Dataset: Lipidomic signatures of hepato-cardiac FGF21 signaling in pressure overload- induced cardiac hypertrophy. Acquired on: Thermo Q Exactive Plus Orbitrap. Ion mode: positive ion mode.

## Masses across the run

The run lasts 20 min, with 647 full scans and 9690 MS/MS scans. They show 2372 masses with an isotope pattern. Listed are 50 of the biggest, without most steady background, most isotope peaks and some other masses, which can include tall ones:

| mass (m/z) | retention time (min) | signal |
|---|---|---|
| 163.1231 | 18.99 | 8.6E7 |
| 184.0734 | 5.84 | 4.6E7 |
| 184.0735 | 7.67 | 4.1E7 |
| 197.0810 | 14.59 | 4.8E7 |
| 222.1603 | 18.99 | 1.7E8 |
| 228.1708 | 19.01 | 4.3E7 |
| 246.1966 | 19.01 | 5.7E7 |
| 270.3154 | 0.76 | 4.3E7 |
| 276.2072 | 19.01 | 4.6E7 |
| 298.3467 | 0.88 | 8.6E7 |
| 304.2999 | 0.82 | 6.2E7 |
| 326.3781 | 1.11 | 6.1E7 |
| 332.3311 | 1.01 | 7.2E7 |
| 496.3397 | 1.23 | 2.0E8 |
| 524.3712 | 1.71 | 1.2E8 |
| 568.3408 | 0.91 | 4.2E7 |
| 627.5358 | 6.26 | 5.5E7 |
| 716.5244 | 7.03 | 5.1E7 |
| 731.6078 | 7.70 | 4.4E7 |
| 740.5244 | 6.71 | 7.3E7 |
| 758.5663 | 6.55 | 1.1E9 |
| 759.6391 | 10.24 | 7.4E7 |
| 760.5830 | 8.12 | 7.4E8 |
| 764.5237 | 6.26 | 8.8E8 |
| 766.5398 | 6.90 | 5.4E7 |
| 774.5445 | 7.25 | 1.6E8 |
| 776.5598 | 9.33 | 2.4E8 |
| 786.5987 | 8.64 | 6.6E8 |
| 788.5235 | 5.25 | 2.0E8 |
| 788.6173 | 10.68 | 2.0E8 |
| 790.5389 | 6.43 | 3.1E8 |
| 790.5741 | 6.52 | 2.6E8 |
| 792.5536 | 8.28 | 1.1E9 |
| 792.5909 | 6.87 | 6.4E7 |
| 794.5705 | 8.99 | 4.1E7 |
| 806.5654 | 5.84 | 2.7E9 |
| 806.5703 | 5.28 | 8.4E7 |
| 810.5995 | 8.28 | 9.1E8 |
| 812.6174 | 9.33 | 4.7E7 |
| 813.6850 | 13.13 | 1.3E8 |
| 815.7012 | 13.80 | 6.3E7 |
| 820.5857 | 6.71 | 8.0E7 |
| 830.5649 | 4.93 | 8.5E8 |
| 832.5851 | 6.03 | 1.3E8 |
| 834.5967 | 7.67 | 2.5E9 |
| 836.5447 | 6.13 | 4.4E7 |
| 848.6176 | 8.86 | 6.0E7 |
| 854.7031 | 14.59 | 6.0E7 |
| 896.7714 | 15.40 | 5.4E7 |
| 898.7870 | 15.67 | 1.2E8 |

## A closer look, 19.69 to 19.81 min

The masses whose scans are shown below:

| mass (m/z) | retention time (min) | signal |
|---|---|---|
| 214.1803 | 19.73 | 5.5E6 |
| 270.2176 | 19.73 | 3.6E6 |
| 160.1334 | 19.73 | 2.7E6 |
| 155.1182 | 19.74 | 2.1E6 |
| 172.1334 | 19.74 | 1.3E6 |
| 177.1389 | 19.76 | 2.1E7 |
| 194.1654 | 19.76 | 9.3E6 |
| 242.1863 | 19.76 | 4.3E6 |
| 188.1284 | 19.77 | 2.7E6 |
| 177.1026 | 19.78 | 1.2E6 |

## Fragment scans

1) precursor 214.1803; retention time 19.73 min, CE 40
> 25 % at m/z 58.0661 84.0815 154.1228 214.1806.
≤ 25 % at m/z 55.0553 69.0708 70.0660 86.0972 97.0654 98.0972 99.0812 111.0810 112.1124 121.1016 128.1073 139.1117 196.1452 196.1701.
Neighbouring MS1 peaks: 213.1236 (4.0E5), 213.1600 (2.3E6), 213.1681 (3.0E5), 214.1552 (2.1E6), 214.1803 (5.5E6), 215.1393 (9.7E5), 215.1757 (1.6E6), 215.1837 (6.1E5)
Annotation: The ion is C12H24NO2+. (p = 0.99).
Peak formulas, by exact mass:
  m/z 55.0553 C4H7+
  m/z 58.0661 C3H8N+
  m/z 69.0708 C5H9+
  m/z 70.0660 C4H8N+
  m/z 84.0815 C5H10N+
  m/z 86.0972 C5H12N+
  m/z 97.0654 C6H9O+
  m/z 98.0972 C6H12N+
  m/z 99.0812 C6H11O+
  m/z 111.0810 C7H11O+
  m/z 112.1124 C7H14N+
  m/z 121.1016 C9H13+
  m/z 128.1073 C7H14NO+ (loss of C5H10O)
  m/z 139.1117 C9H15O+ (loss of C3H9NO)
  m/z 154.1228 C9H16NO+ (loss of C3H8O)
  m/z 196.1701 C12H22NO+ (loss of H2O)
  m/z 214.1806 precursor

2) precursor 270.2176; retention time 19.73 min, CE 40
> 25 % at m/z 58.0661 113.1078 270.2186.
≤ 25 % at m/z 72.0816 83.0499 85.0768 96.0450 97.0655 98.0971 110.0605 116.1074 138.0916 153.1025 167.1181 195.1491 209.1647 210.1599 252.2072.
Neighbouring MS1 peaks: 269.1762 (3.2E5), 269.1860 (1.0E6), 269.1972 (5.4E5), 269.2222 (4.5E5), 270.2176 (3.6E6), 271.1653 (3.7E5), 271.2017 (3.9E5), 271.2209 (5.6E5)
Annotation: Formula C14H27N3O2 ([M+H]+), rings plus double bonds: 3. No structure assigned.
Peak formulas, by exact mass:
  m/z 58.0661 C3H8N+
  m/z 72.0816 C4H10N+
  m/z 83.0499 C5H7O+
  m/z 85.0768 C4H9N2+
  m/z 96.0450 C5H6NO+
  m/z 97.0655 C6H9O+
  m/z 98.0971 C6H12N+
  m/z 110.0605 C6H8NO+
  m/z 113.1078 C6H13N2+
  m/z 116.1074 C6H14NO+
  m/z 138.0916 C8H12NO+
  m/z 153.1025 C8H13N2O+
  m/z 167.1181 C9H15N2O+
  m/z 270.2186 precursor

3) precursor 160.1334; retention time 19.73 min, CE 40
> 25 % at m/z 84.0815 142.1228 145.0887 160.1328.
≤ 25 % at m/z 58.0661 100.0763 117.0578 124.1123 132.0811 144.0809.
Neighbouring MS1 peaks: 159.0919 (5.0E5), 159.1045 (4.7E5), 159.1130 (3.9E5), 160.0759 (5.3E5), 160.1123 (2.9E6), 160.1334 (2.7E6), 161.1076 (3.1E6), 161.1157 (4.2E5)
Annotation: The ion is C8H18NO2+. (p = 1.00).
Peak formulas, by exact mass:
  m/z 58.0661 C3H8N+
  m/z 84.0815 C5H10N+ (loss of C3H8O2)
  m/z 100.0763 C5H10NO+ (loss of C3H8O)
  m/z 124.1123 C8H14N+ (loss of 2 H2O)
  m/z 142.1228 C8H16NO+ (loss of H2O)
  m/z 160.1328 precursor

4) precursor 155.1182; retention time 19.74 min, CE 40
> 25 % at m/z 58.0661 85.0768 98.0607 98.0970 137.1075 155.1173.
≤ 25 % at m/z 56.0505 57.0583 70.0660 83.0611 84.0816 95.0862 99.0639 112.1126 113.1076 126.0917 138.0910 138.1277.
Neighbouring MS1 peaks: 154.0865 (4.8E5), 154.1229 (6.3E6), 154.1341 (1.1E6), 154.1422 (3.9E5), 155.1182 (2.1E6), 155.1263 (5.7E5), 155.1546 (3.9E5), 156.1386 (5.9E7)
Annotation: The ion is C8H15N2O+. (p = 0.99).
Peak formulas, by exact mass:
  m/z 56.0505 C3H6N+ (loss of C5H9NO)
  m/z 58.0661 C3H8N+ (loss of C5H7NO)
  m/z 70.0660 C4H8N+ (loss of C4H7NO)
  m/z 83.0611 C4H7N2+ (loss of C4H8O)
  m/z 84.0816 C5H10N+ (loss of C3H5NO)
  m/z 85.0768 C4H9N2+ (loss of C4H6O)
  m/z 95.0862 C7H11+ (loss of CH4N2O)
  m/z 98.0607 C5H8NO+ (loss of C3H7N)
  m/z 98.0970 C6H12N+ (loss of C2H3NO)
  m/z 112.1126 C7H14N+ (loss of HNCO)
  m/z 113.1076 C6H13N2+ (loss of C2H2O)
  m/z 126.0917 C7H12NO+ (loss of CH3N)
  m/z 137.1075 C8H13N2+ (loss of H2O)
  m/z 155.1173 precursor

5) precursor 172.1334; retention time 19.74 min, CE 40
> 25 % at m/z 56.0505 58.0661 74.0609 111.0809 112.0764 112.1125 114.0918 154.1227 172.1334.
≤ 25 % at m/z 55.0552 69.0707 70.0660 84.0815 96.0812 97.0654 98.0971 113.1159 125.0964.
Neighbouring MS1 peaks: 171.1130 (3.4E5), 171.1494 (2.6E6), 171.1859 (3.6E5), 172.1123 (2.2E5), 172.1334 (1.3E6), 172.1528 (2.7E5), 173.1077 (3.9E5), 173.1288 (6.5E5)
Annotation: The ion is C9H18NO2+. (p = 0.96).
Peak formulas, by exact mass:
  m/z 55.0552 C4H7+
  m/z 56.0505 C3H6N+
  m/z 58.0661 C3H8N+
  m/z 69.0707 C5H9+
  m/z 70.0660 C4H8N+
  m/z 74.0609 C3H8NO+ (loss of C6H10O)
  m/z 84.0815 C5H10N+ (loss of C4H8O2)
  m/z 96.0812 C6H10N+ (loss of C3H8O2)
  m/z 97.0654 C6H9O+ (loss of C3H9NO)
  m/z 98.0971 C6H12N+ (loss of C3H6O2)
  m/z 111.0809 C7H11O+ (loss of C2H7NO)
  m/z 112.0764 C6H10NO+ (loss of C3H8O)
  m/z 112.1125 C7H14N+ (loss of C2H4O2)
  m/z 114.0918 C6H12NO+ (loss of C3H6O)
  m/z 125.0964 C8H13O+ (loss of CH5NO)
  m/z 154.1227 C9H16NO+ (loss of H2O)
  m/z 172.1334 precursor

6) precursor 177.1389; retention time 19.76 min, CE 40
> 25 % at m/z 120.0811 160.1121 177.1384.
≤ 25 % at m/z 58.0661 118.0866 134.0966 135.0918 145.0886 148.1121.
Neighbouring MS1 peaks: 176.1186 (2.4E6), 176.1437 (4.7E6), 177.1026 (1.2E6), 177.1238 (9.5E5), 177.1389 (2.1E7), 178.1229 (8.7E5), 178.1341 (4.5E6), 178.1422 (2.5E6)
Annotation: The ion is C11H17N2+. (p = 1.00).
Peak formulas, by exact mass:
  m/z 58.0661 C3H8N+
  m/z 148.1121 C10H14N+ (loss of CH3N)
  m/z 160.1121 C11H14N+ (loss of NH3)
  m/z 177.1384 precursor

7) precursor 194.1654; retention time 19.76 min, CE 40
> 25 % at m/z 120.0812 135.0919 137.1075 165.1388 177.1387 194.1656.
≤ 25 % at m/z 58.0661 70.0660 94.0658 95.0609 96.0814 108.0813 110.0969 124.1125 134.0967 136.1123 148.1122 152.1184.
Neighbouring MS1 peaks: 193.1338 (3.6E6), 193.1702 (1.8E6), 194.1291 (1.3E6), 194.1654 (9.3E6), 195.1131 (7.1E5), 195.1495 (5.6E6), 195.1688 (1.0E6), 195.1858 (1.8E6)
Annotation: The ion is C11H20N3+. (p = 0.99).
Peak formulas, by exact mass:
  m/z 58.0661 C3H8N+
  m/z 70.0660 C4H8N+
  m/z 94.0658 C6H8N+
  m/z 95.0609 C5H7N2+ (loss of C6H13N)
  m/z 96.0814 C6H10N+ (loss of C5H10N2)
  m/z 108.0813 C7H10N+ (loss of C4H10N2)
  m/z 110.0969 C7H12N+ (loss of C4H8N2)
  m/z 124.1125 C8H14N+ (loss of C3H6N2)
  m/z 136.1123 C9H14N+ (loss of C2H6N2)
  m/z 137.1075 C8H13N2+ (loss of C3H7N)
  m/z 148.1122 C10H14N+ (loss of CH6N2)
  m/z 152.1184 C8H14N3+ (loss of C3H6)
  m/z 165.1388 C10H17N2+ (loss of CH3N)
  m/z 177.1387 C11H17N2+ (loss of NH3)
  m/z 194.1656 precursor

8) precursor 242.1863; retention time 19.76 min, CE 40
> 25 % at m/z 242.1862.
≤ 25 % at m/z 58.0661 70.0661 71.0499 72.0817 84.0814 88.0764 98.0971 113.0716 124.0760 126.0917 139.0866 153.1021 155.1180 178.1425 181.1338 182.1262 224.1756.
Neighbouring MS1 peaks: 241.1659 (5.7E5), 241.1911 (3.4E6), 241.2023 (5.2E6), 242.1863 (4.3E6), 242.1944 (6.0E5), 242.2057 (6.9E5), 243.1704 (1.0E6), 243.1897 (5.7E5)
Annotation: C12H24N3O2+ fits the precursor's mass; [M+H]+ of C12H23N3O2. Structure not assigned.
Peak formulas, by exact mass:
  m/z 58.0661 C3H8N+
  m/z 70.0661 C4H8N+
  m/z 71.0499 C4H7O+
  m/z 72.0817 C4H10N+
  m/z 84.0814 C5H10N+
  m/z 88.0764 C4H10NO+
  m/z 98.0971 C6H12N+
  m/z 113.0716 C5H9N2O+
  m/z 124.0760 C7H10NO+
  m/z 126.0917 C7H12NO+
  m/z 139.0866 C7H11N2O+
  m/z 153.1021 C8H13N2O+ (loss of C4H11NO)
  m/z 155.1180 C8H15N2O+ (loss of C4H9NO)
  m/z 181.1338 C10H17N2O+ (loss of C2H7NO)
  m/z 242.1862 precursor

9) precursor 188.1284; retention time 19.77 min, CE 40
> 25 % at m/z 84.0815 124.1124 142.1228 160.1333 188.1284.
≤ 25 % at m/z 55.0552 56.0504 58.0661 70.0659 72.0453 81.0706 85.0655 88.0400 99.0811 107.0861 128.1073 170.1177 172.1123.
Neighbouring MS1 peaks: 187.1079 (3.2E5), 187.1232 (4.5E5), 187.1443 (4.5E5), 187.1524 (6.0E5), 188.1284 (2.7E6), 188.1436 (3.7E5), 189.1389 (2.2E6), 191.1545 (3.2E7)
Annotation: The ion is C9H18NO3+. (p = 0.99).
Peak formulas, by exact mass:
  m/z 55.0552 C4H7+
  m/z 56.0504 C3H6N+
  m/z 58.0661 C3H8N+
  m/z 70.0659 C4H8N+
  m/z 72.0453 C3H6NO+
  m/z 81.0706 C6H9+
  m/z 84.0815 C5H10N+
  m/z 85.0655 C5H9O+
  m/z 88.0400 C3H6NO2+
  m/z 99.0811 C6H11O+ (loss of C3H7NO2)
  m/z 107.0861 C8H11+
  m/z 124.1124 C8H14N+ (loss of CH2O2 + H2O)
  m/z 128.1073 C7H14NO+ (loss of C2H4O2)
  m/z 142.1228 C8H16NO+ (loss of CH2O2)
  m/z 160.1333 C8H18NO2+ (loss of CO)
  m/z 170.1177 C9H16NO2+ (loss of H2O)
  m/z 188.1284 precursor

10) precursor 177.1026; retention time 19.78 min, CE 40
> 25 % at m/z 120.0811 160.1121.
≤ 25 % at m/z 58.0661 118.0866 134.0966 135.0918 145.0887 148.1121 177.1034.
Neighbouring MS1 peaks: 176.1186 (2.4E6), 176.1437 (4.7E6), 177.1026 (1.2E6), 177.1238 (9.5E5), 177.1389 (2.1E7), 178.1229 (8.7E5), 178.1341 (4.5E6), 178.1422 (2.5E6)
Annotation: The ion is C10H13N2O+. (p = 0.95).
Peak formulas, by exact mass:
  m/z 58.0661 C3H8N+
  m/z 177.1034 precursor

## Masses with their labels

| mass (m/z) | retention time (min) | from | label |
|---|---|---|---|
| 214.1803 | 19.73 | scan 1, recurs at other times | C12H24NO2+ (perhaps background, or a peak's tail) |
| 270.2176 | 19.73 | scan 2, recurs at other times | probably C14H27N3O2 [M+H]+ (perhaps background, or a peak's tail) |
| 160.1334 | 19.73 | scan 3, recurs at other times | C8H18NO2+ (perhaps background, or a peak's tail) |
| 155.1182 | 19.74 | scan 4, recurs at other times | C8H15N2O+ (perhaps background, or a peak's tail) |
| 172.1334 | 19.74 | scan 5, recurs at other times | C9H18NO2+ (perhaps background, or a peak's tail) |
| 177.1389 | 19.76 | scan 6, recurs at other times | C11H17N2+ (perhaps background, or a peak's tail) |
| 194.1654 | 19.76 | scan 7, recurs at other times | C11H20N3+ (perhaps background, or a peak's tail) |
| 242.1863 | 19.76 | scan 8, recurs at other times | probably C12H23N3O2 [M+H]+ (perhaps background, or a peak's tail) |
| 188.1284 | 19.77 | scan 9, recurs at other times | C9H18NO3+ (perhaps background, or a peak's tail) |
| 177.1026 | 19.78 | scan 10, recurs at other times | C10H13N2O+ (perhaps background, or a peak's tail) |